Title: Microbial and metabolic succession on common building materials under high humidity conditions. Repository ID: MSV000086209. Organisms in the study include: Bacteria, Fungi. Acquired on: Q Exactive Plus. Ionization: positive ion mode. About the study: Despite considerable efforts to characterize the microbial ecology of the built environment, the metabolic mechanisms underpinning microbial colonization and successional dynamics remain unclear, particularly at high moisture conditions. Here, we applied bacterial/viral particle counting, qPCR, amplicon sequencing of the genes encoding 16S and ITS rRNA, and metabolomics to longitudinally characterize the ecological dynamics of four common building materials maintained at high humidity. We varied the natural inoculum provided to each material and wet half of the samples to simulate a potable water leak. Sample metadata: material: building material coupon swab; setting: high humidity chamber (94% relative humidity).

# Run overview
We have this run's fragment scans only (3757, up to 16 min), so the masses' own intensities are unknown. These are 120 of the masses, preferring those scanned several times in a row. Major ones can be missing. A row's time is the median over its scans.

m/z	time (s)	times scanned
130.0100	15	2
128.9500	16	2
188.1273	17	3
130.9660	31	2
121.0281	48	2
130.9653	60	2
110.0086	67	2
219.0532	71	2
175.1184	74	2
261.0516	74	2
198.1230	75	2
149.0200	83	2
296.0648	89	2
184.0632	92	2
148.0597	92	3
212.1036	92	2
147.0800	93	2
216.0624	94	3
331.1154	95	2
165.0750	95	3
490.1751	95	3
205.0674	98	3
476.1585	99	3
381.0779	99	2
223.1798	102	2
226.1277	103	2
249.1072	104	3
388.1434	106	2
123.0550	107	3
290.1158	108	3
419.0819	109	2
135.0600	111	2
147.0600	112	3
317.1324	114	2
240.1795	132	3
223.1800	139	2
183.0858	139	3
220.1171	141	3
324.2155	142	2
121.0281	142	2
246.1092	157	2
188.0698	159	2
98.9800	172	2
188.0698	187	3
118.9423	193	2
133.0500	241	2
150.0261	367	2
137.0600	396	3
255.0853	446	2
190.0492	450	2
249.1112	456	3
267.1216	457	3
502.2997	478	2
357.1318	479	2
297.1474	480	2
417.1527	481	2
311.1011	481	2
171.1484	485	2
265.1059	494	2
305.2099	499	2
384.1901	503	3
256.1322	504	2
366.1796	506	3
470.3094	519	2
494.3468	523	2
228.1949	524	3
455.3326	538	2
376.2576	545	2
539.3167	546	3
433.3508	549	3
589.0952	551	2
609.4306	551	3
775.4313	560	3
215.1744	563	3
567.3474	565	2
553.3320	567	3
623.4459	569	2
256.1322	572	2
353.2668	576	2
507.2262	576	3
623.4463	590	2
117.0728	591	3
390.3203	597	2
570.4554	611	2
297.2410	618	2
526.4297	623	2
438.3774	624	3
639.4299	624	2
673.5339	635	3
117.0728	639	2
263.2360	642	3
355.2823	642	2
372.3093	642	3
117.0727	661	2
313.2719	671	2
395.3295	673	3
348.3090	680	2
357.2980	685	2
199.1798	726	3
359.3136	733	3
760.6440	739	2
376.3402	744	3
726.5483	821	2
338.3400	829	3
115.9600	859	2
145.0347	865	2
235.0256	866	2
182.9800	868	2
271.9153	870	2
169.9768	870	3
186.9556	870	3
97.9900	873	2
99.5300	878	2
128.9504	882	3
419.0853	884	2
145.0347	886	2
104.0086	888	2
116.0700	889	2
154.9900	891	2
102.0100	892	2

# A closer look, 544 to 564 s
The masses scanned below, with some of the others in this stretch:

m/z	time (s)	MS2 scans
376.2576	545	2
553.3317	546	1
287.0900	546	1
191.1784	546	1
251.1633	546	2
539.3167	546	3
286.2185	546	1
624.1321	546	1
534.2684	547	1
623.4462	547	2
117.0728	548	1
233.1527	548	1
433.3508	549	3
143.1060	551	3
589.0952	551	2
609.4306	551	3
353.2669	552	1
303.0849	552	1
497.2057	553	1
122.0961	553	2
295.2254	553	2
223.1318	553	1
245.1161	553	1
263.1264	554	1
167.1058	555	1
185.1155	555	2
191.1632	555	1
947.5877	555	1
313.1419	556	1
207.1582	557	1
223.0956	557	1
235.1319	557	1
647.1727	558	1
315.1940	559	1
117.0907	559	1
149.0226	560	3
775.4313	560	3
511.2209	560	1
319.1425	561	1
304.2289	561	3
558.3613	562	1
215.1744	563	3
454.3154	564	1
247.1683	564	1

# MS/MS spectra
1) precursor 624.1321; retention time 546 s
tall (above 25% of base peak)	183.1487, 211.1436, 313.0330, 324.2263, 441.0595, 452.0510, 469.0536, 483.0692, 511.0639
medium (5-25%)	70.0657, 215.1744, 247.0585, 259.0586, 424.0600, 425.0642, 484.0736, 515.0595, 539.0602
Tentatively Xanthoepocin 130120, COC12OC1(C13OC1(OC)C(=O)c1cc4cc(C)oc(=O)c4c(O)c1C3O)C(O)c1c(cc3cc(C)oc(=O)c3c1O)C2=O (C30H22O14, [M+NH4]+). Estimated probability 0.66.
Peaks: 539.0602 C29H15O11+; 515.0595 C27H15O11+; 511.0639 C28H15O10+; 483.0692 C27H15O9+; 441.0595 C25H13O8+; 425.0642 C25H13O7+; 313.0330 C16H9O7+; 259.0586 C14H11O5+; 247.0585 C13H11O5+
Chance of each structure for C30H22O14 [M+NH4]+: 0.66 Xanthoepocin 130120, COC12OC1(C13OC1(OC)C(=O)c1cc4cc(C)oc(=O)c4c(O)c1C3O)C(O)c1c(cc3cc(C)oc(=O)c3c1O)C2=O; 0.34 not listed

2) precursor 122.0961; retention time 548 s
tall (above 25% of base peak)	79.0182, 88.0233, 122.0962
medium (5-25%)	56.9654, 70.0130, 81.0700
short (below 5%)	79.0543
Ion formula probably C8H12N+. This scan alone may not settle the call. Much of the strong signal is not assigned to this ion.

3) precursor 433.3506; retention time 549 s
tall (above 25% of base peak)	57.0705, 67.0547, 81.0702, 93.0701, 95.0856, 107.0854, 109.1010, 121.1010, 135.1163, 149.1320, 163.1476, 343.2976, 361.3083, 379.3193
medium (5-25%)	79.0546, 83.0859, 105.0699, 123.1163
Likely formula C24H48O6 ([M+H]+, ion C24H49O6+). Estimated probability 0.76.
Peaks: 379.3193 C24H43O3+ loss of 3 H2O; 361.3083 C24H41O2+; 343.2976 C24H39O+; 163.1476 C12H19+; 149.1320 C11H17+; 135.1163 C10H15+; 123.1163 C9H15+; 121.1010 C9H13+; 109.1010 C8H13+; 107.0854 C8H11+; 105.0699 C8H9+; 95.0856 C7H11+; 93.0701 C7H9+; 83.0859 C6H11+; 81.0702 C6H9+; 79.0546 C6H7+; 67.0547 C5H7+; 57.0705 C4H9+
Chance of each structure for C24H48O6 [M+H]+: 0.06 CCCCCCCC(O)C(O)CCC(O)C(O)CCCCCCCCCCC(=O)O (in silico); 0.04 Tetrasclerol F, CCCCCCCCCC(O)C(O)CCC(O)C(O)CCCCCCCCC(=O)O; 0.90 not listed

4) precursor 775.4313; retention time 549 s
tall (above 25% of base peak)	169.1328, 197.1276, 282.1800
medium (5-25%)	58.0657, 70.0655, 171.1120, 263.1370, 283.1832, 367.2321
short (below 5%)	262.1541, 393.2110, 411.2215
Ion formula probably C37H59N8O10+. Estimated probability 0.81.
Peaks: 282.1800 C14H24N3O3+; 263.1370 C10H15N8O+; 262.1541 C14H20N3O2+; 197.1276 C10H17N2O2+; 171.1120 C8H15N2O2+; 169.1328 C9H17N2O+; 70.0655 C4H8N+; 58.0657 C3H8N+

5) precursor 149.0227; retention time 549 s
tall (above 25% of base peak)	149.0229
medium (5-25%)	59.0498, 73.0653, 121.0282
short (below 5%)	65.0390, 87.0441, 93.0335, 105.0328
Ion formula C8H5O3+; adduct and structure open.

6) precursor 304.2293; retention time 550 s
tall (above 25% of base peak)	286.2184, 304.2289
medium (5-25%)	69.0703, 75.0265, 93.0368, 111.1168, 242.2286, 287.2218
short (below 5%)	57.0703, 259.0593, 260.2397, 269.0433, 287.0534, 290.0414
Mass differences fit H2O to 286.2184. Low-mass fragments fit 111.1168 C8H15+, 69.0703 C5H9+. Ranked ion formulas (unconfirmed): C16H34NO2S+ 0.48.

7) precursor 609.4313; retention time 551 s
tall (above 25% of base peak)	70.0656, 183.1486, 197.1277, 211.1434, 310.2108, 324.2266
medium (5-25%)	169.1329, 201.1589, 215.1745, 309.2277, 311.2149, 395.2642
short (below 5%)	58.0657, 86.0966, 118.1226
Likely formula C31H56N6O6 ([M+H]+, ion C31H57N6O6+). Estimated probability 0.78.
Peaks: 395.2642 C20H35N4O4+; 215.1745 C11H23N2O2+; 211.1434 C11H19N2O2+; 201.1589 C10H21N2O2+; 197.1277 C10H17N2O2+; 183.1486 C10H19N2O+; 169.1329 C9H17N2O+; 86.0966 C5H12N+; 70.0656 C4H8N+; 58.0657 C3H8N+
Chance of each structure for C31H56N6O6 [M+H]+: 0.12 CCC(C)C(NC(=O)C1CCCN1)C(=O)NC(CC(C)C)C(=O)NC(C)(C)C(=O)N1CCCC1C(=O)NC(CO)C(C)C; 0.88 not listed

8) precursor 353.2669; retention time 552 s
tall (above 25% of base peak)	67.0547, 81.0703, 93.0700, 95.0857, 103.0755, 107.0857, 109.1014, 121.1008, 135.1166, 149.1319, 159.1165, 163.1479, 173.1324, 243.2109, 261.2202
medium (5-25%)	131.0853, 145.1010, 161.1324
[M+H]+ of MG 18:3, C21H36O4. Estimated probability 0.92.
Peaks: 261.2202 C18H29O+ loss of C3H8O3; 243.2109 C18H27+; 173.1324 C13H17+; 163.1479 C12H19+; 161.1324 C12H17+; 159.1165 C12H15+; 149.1319 C11H17+; 145.1010 C11H13+; 135.1166 C10H15+; 131.0853 C10H11+; 121.1008 C9H13+; 109.1014 C8H13+; 107.0857 C8H11+; 103.0755 C5H11O2+; 95.0857 C7H11+; 93.0700 C7H9+; 81.0703 C6H9+; 67.0547 C5H7+

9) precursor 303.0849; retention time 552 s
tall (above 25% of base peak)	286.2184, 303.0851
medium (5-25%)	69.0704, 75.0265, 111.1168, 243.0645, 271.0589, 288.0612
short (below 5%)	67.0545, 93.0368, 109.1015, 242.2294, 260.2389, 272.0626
Likely formula C16H14O6 ([M+H]+, ion C16H15O6+). Estimated probability 0.93.
Peaks: 303.0851 precursor; 288.0612 C15H12O6+•; 271.0589 C15H11O5+ loss of CH4O; 243.0645 C14H11O4+ loss of C2H4O2; 69.0704 C5H9+

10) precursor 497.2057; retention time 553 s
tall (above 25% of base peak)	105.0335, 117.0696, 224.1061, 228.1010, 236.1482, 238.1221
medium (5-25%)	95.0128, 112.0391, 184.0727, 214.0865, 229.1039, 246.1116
Tentatively O=C(NC(COC(=O)C(Cc1ccccc1)NC(=O)c1ccco1)Cc1ccccc1)c1ccccc1 or a related isomer (C30H28N2O5, [M+H]+). Estimated probability 0.52.
Peaks: 246.1116 C14H16NO3+; 238.1221 C16H16NO+; 228.1010 C14H14NO2+; 224.1061 C15H14NO+; 214.0865 C13H12NO2+; 117.0696 C9H9+; 112.0391 C5H6NO2+; 105.0335 C7H5O+; 95.0128 C5H3O2+
Chance of each structure for C30H28N2O5 [M+H]+: 0.15 O=C(NC(COC(=O)C(Cc1ccccc1)NC(=O)c1ccco1)Cc1ccccc1)c1ccccc1; 0.05 O=C(NC(Cc1ccccc1)C(=O)OCC(Cc1ccccc1)NC(=O)c1ccco1)c1ccccc1 (in silico); 0.80 not listed

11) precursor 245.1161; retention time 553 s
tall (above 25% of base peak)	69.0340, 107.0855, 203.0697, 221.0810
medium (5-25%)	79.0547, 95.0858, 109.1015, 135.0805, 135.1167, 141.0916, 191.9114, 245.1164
Ion formula C15H17O3+; adduct and structure open. May be an in-source fragment. Estimated probability 1.00.
Peaks: 245.1164 precursor; 203.0697 C12H11O3+ loss of C3H6; 141.0916 C8H13O2+; 135.0805 C9H11O+; 109.1015 C8H13+; 107.0855 C8H11+; 95.0858 C7H11+; 79.0547 C6H7+; 69.0340 C4H5O+

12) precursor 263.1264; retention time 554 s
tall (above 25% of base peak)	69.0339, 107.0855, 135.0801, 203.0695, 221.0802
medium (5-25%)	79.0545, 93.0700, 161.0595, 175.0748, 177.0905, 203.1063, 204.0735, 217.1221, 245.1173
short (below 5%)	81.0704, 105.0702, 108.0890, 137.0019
Ion formula C15H19O4+; adduct and structure open. Estimated probability 1.00.
Peaks: 245.1173 C15H17O3+ loss of H2O; 221.0802 C12H13O4+ loss of C3H6; 217.1221 C14H17O2+ loss of CH2O2; 203.1063 C13H15O2+ loss of C2H4O2; 203.0695 C12H11O3+ loss of C3H8O; 177.0905 C11H13O2+ loss of C4H6O2; 175.0748 C11H11O2+ loss of C4H8O2; 161.0595 C10H9O2+; 135.0801 C9H11O+; 107.0855 C8H11+; 105.0702 C8H9+; 93.0700 C7H9+; 81.0704 C6H9+; 79.0545 C6H7+; 69.0339 C4H5O+

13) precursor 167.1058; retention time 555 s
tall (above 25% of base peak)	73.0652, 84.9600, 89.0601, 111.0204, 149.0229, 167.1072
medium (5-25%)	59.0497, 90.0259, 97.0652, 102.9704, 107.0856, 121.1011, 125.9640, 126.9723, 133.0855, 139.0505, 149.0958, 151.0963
Ion formula probably C10H15O2+. Much of the strong signal is not assigned to this ion.

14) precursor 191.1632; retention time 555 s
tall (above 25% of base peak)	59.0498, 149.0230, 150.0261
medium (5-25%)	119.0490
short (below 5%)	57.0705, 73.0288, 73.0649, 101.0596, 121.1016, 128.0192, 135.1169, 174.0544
Ion formula probably C10H23O3+. Much of the strong signal is not assigned to this ion.

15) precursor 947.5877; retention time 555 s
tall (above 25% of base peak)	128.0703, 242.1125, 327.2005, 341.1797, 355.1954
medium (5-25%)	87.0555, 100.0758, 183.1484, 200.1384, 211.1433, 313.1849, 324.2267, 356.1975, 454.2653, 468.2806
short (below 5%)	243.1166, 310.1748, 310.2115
Low-mass fragments fit 100.0758 C5H10NO+, 87.0555 C3H7N2O+.

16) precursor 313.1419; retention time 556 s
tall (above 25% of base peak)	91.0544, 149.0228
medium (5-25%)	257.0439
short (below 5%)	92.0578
Tentatively Benzyl butyl phthalate, CCCCOC(=O)c1ccccc1C(=O)OCc1ccccc1 or a related isomer (C19H20O4, [M+H]+). Estimated probability 0.53.
Peaks: 149.0228 C8H5O3+; 91.0544 C7H7+

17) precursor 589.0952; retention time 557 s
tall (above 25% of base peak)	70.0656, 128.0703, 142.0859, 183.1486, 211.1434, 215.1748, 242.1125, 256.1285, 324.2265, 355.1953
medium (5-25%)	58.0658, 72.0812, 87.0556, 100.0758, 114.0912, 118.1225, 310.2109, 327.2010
Appears at about the same time as scan 1, and the two masses fit one molecule, C30H22O14, as [M+NH4]+ there and [M+H-H2O]+ here. Going by this scan only: Low-mass fragments fit 118.1225 C6H16NO+, 100.0758 C5H10NO+, 87.0556 C3H7N2O+, 72.0812 C4H10N+, 70.0656 C4H8N+, 58.0658 C3H8N+.

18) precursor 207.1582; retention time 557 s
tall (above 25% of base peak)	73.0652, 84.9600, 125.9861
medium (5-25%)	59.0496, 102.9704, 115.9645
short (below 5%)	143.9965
Ion formula C10H23O4+; adduct and structure open. This scan alone may not settle the call. Much of the strong signal is not assigned to this ion.

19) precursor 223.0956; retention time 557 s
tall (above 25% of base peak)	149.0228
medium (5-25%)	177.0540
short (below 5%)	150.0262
Likely formula C12H14O4 ([M+H]+, ion C12H15O4+). Estimated probability 0.83.
Peaks: 177.0540 C10H9O3+ loss of C2H6O; 149.0228 C8H5O3+ loss of C4H10O
Chance of each structure for C12H14O4 [M+H]+: 0.48 Diethyl phthalate, CCOC(=O)c1ccccc1C(=O)OCC; 0.11 Monobutyl phthalate, CCCCOC(=O)c1ccccc1C(=O)O; 0.41 not listed

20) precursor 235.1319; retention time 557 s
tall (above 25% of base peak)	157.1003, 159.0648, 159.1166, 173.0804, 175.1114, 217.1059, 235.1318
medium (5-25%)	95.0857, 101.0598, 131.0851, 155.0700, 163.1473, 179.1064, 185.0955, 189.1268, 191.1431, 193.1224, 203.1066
Ion formula C14H19O3+; adduct and structure open. Estimated probability 1.00.
Peaks: 235.1318 precursor; 203.1066 C13H15O2+ loss of CH4O; 193.1224 C12H17O2+ loss of C2H2O; 191.1431 C13H19O+ loss of CO2; 189.1268 C13H17O+ loss of CH2O2; 185.0955 C13H13O+; 179.1064 C11H15O2+ loss of C3H4O; 175.1114 C12H15O+ loss of C2H4O2; 163.1473 C12H19+ loss of C2O3; 159.1166 C12H15+ loss of C2H4O3; 157.1003 C12H13+ loss of C2H6O3; 155.0700 C8H11O3+ loss of C6H8; 131.0851 C10H11+; 101.0598 C5H9O2+; 95.0857 C7H11+

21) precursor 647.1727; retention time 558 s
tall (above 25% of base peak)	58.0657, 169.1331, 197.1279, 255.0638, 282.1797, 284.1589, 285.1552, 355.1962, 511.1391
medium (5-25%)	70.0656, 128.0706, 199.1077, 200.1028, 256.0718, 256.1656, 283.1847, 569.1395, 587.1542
Mass differences fit C2H4O2 to 587.1542. Low-mass fragments fit 128.0706 C6H10NO2+, 70.0656 C4H8N+, 58.0657 C3H8N+.

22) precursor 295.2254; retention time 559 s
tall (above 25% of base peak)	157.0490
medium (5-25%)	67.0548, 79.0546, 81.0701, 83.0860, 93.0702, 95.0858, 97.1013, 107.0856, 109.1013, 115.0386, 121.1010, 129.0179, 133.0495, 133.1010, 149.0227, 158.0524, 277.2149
Ion formula probably C18H31O3+. Much of the strong signal is not assigned to this ion.

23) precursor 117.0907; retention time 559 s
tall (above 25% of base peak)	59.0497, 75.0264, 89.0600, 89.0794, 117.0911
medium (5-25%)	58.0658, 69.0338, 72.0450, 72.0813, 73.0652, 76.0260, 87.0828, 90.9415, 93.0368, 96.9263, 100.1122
Ion formula probably C6H13O2+. Much of the strong signal is not assigned to this ion.

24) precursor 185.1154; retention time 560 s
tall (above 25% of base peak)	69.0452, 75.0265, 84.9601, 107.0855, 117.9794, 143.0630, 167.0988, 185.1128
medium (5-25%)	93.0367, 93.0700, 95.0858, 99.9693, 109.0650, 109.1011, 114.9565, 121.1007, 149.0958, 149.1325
Low-mass fragments fit 121.1007 C9H13+, 109.1011 C8H13+, 109.0650 C7H9O+, 107.0855 C8H11+, 93.0700 C7H9+.

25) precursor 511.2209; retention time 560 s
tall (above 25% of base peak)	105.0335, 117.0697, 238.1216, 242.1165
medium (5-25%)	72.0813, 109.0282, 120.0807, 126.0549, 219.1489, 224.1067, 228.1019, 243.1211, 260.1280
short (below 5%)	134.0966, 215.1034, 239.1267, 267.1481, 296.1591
Ion formula probably C31H31N2O5+. Estimated probability 0.51.
Peaks: 260.1280 C15H18NO3+; 242.1165 C15H16NO2+; 238.1216 C16H16NO+; 228.1019 C14H14NO2+; 224.1067 C15H14NO+; 219.1489 C13H19N2O+; 126.0549 C6H8NO2+; 120.0807 C8H10N+; 117.0697 C9H9+; 109.0282 C6H5O2+; 105.0335 C7H5O+; 72.0813 C4H10N+
Chance of each structure for C31H30N2O5 [M+H]+: 0.10 CC(=CC(=O)c1ccccc1)NC(Cc1ccc(OCCc2nc(-c3ccccc3)oc2C)cc1)C(=O)O; 0.90 not listed

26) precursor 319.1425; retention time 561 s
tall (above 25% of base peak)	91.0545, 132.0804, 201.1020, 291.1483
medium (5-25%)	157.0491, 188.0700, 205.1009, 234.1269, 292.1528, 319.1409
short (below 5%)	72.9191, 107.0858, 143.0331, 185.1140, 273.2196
Likely formula C20H18N2O2 ([M+H]+, ion C20H19N2O2+). Estimated probability 0.94.
Peaks: 319.1409 precursor; 291.1483 C19H19N2O+ loss of CO; 234.1269 C17H16N+ loss of C3H3NO2; 205.1009 C16H13+; 201.1020 C12H13N2O+; 188.0700 C11H10NO2+; 132.0804 C9H10N+; 107.0858 C8H11+; 91.0545 C7H7+
Chance of each structure for C20H18N2O2 [M+H]+: 0.48 3,6-dibenzylidene-1,4-dimethylpiperazine-2,5-dione, Cn1c(=O)c(=Cc2ccccc2)n(C)c(=O)c1=Cc1ccccc1; 0.52 not listed

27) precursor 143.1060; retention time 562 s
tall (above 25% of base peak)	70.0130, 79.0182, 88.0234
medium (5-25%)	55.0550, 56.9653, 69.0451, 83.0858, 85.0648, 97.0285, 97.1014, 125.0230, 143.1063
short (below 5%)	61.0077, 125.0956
Likely formula C8H14O2 ([M+H]+, ion C8H15O2+). Much of the strong signal is not assigned to this ion.

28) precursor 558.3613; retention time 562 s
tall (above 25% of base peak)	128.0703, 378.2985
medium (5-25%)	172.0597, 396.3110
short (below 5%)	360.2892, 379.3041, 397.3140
Likely formula C29H51NO9 ([M+H]+, ion C29H52NO9+). Estimated probability 0.99.
Peaks: 396.3110 C23H42NO4+; 378.2985 C23H40NO3+; 360.2892 C23H38NO2+; 172.0597 C7H10NO4+; 128.0703 C6H10NO2+

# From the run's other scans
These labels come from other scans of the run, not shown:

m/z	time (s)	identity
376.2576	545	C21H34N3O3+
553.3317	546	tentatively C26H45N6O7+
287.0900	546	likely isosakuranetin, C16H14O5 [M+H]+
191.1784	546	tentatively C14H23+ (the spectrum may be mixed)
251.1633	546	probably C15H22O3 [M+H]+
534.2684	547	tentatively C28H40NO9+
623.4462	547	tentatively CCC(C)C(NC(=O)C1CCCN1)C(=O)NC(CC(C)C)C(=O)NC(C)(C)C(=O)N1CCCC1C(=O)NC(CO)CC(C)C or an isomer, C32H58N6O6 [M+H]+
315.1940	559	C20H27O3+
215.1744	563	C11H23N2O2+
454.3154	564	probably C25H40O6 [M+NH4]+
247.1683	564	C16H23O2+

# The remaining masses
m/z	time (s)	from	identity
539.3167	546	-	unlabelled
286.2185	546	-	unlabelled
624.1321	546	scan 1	tentatively Xanthoepocin 130120, C30H22O14 [M+NH4]+
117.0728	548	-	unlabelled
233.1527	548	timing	probably [M+H-H2O]+ of the molecule that gives 251.1633 (C15H22O3)
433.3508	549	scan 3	probably C24H48O6 [M+H]+
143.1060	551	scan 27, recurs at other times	probably C8H14O2 [M+H]+ (the spectrum may be mixed) (perhaps background, or a peak's tail)
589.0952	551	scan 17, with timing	probably [M+H-H2O]+ of the molecule that gives 624.1321 (tentatively Xanthoepocin 130120)
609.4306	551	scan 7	probably C31H56N6O6 [M+H]+
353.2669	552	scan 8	MG 18:3, C21H36O4 [M+H]+
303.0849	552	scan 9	probably C16H14O6 [M+H]+
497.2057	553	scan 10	tentatively O=C(NC(COC(=O)C(Cc1ccccc1)NC(=O)c1ccco1)Cc1ccccc1)c1ccccc1 or an isomer, C30H28N2O5 [M+H]+
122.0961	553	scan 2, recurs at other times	tentatively C8H12N+ (the spectrum may be mixed) (perhaps background, or a peak's tail)
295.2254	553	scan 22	tentatively C18H31O3+ (the spectrum may be mixed)
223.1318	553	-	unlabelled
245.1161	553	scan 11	C15H17O3+
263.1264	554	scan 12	C15H19O4+
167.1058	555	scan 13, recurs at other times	tentatively C10H15O2+ (the spectrum may be mixed) (perhaps background, or a peak's tail)
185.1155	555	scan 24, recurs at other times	unlabelled (perhaps background, or a peak's tail)
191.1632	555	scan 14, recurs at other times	tentatively C10H23O3+ (the spectrum may be mixed) (perhaps background, or a peak's tail)
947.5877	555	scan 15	unlabelled
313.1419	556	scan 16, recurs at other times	tentatively Benzyl butyl phthalate or an isomer, C19H20O4 [M+H]+, usually a lab contaminant (perhaps background, or a peak's tail)
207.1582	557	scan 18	probably C10H23O4+ (the spectrum may be mixed)
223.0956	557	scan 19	probably C12H14O4 [M+H]+
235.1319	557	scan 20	C14H19O3+
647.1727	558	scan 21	unlabelled
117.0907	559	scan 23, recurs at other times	tentatively C6H13O2+ (the spectrum may be mixed) (perhaps background, or a peak's tail)
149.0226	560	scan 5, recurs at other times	probably C8H5O3+ (perhaps background, or a peak's tail)
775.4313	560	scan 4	tentatively C37H59N8O10+
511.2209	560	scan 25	tentatively C31H31N2O5+
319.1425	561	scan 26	probably C20H18N2O2 [M+H]+
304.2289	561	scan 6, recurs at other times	unlabelled (perhaps background, or a peak's tail)
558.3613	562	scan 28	probably C29H51NO9 [M+H]+

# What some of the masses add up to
- At 546 s, 2 masses probably come from one molecule, C15H22O3: 251.1633 [M+H]+ and 233.1527 [M+H-H2O]+.
- At 546 s, 2 masses probably come from one molecule, tentatively Xanthoepocin 130120 (C30H22O14): 624.1321 [M+NH4]+ and 589.0952 [M+H-H2O]+.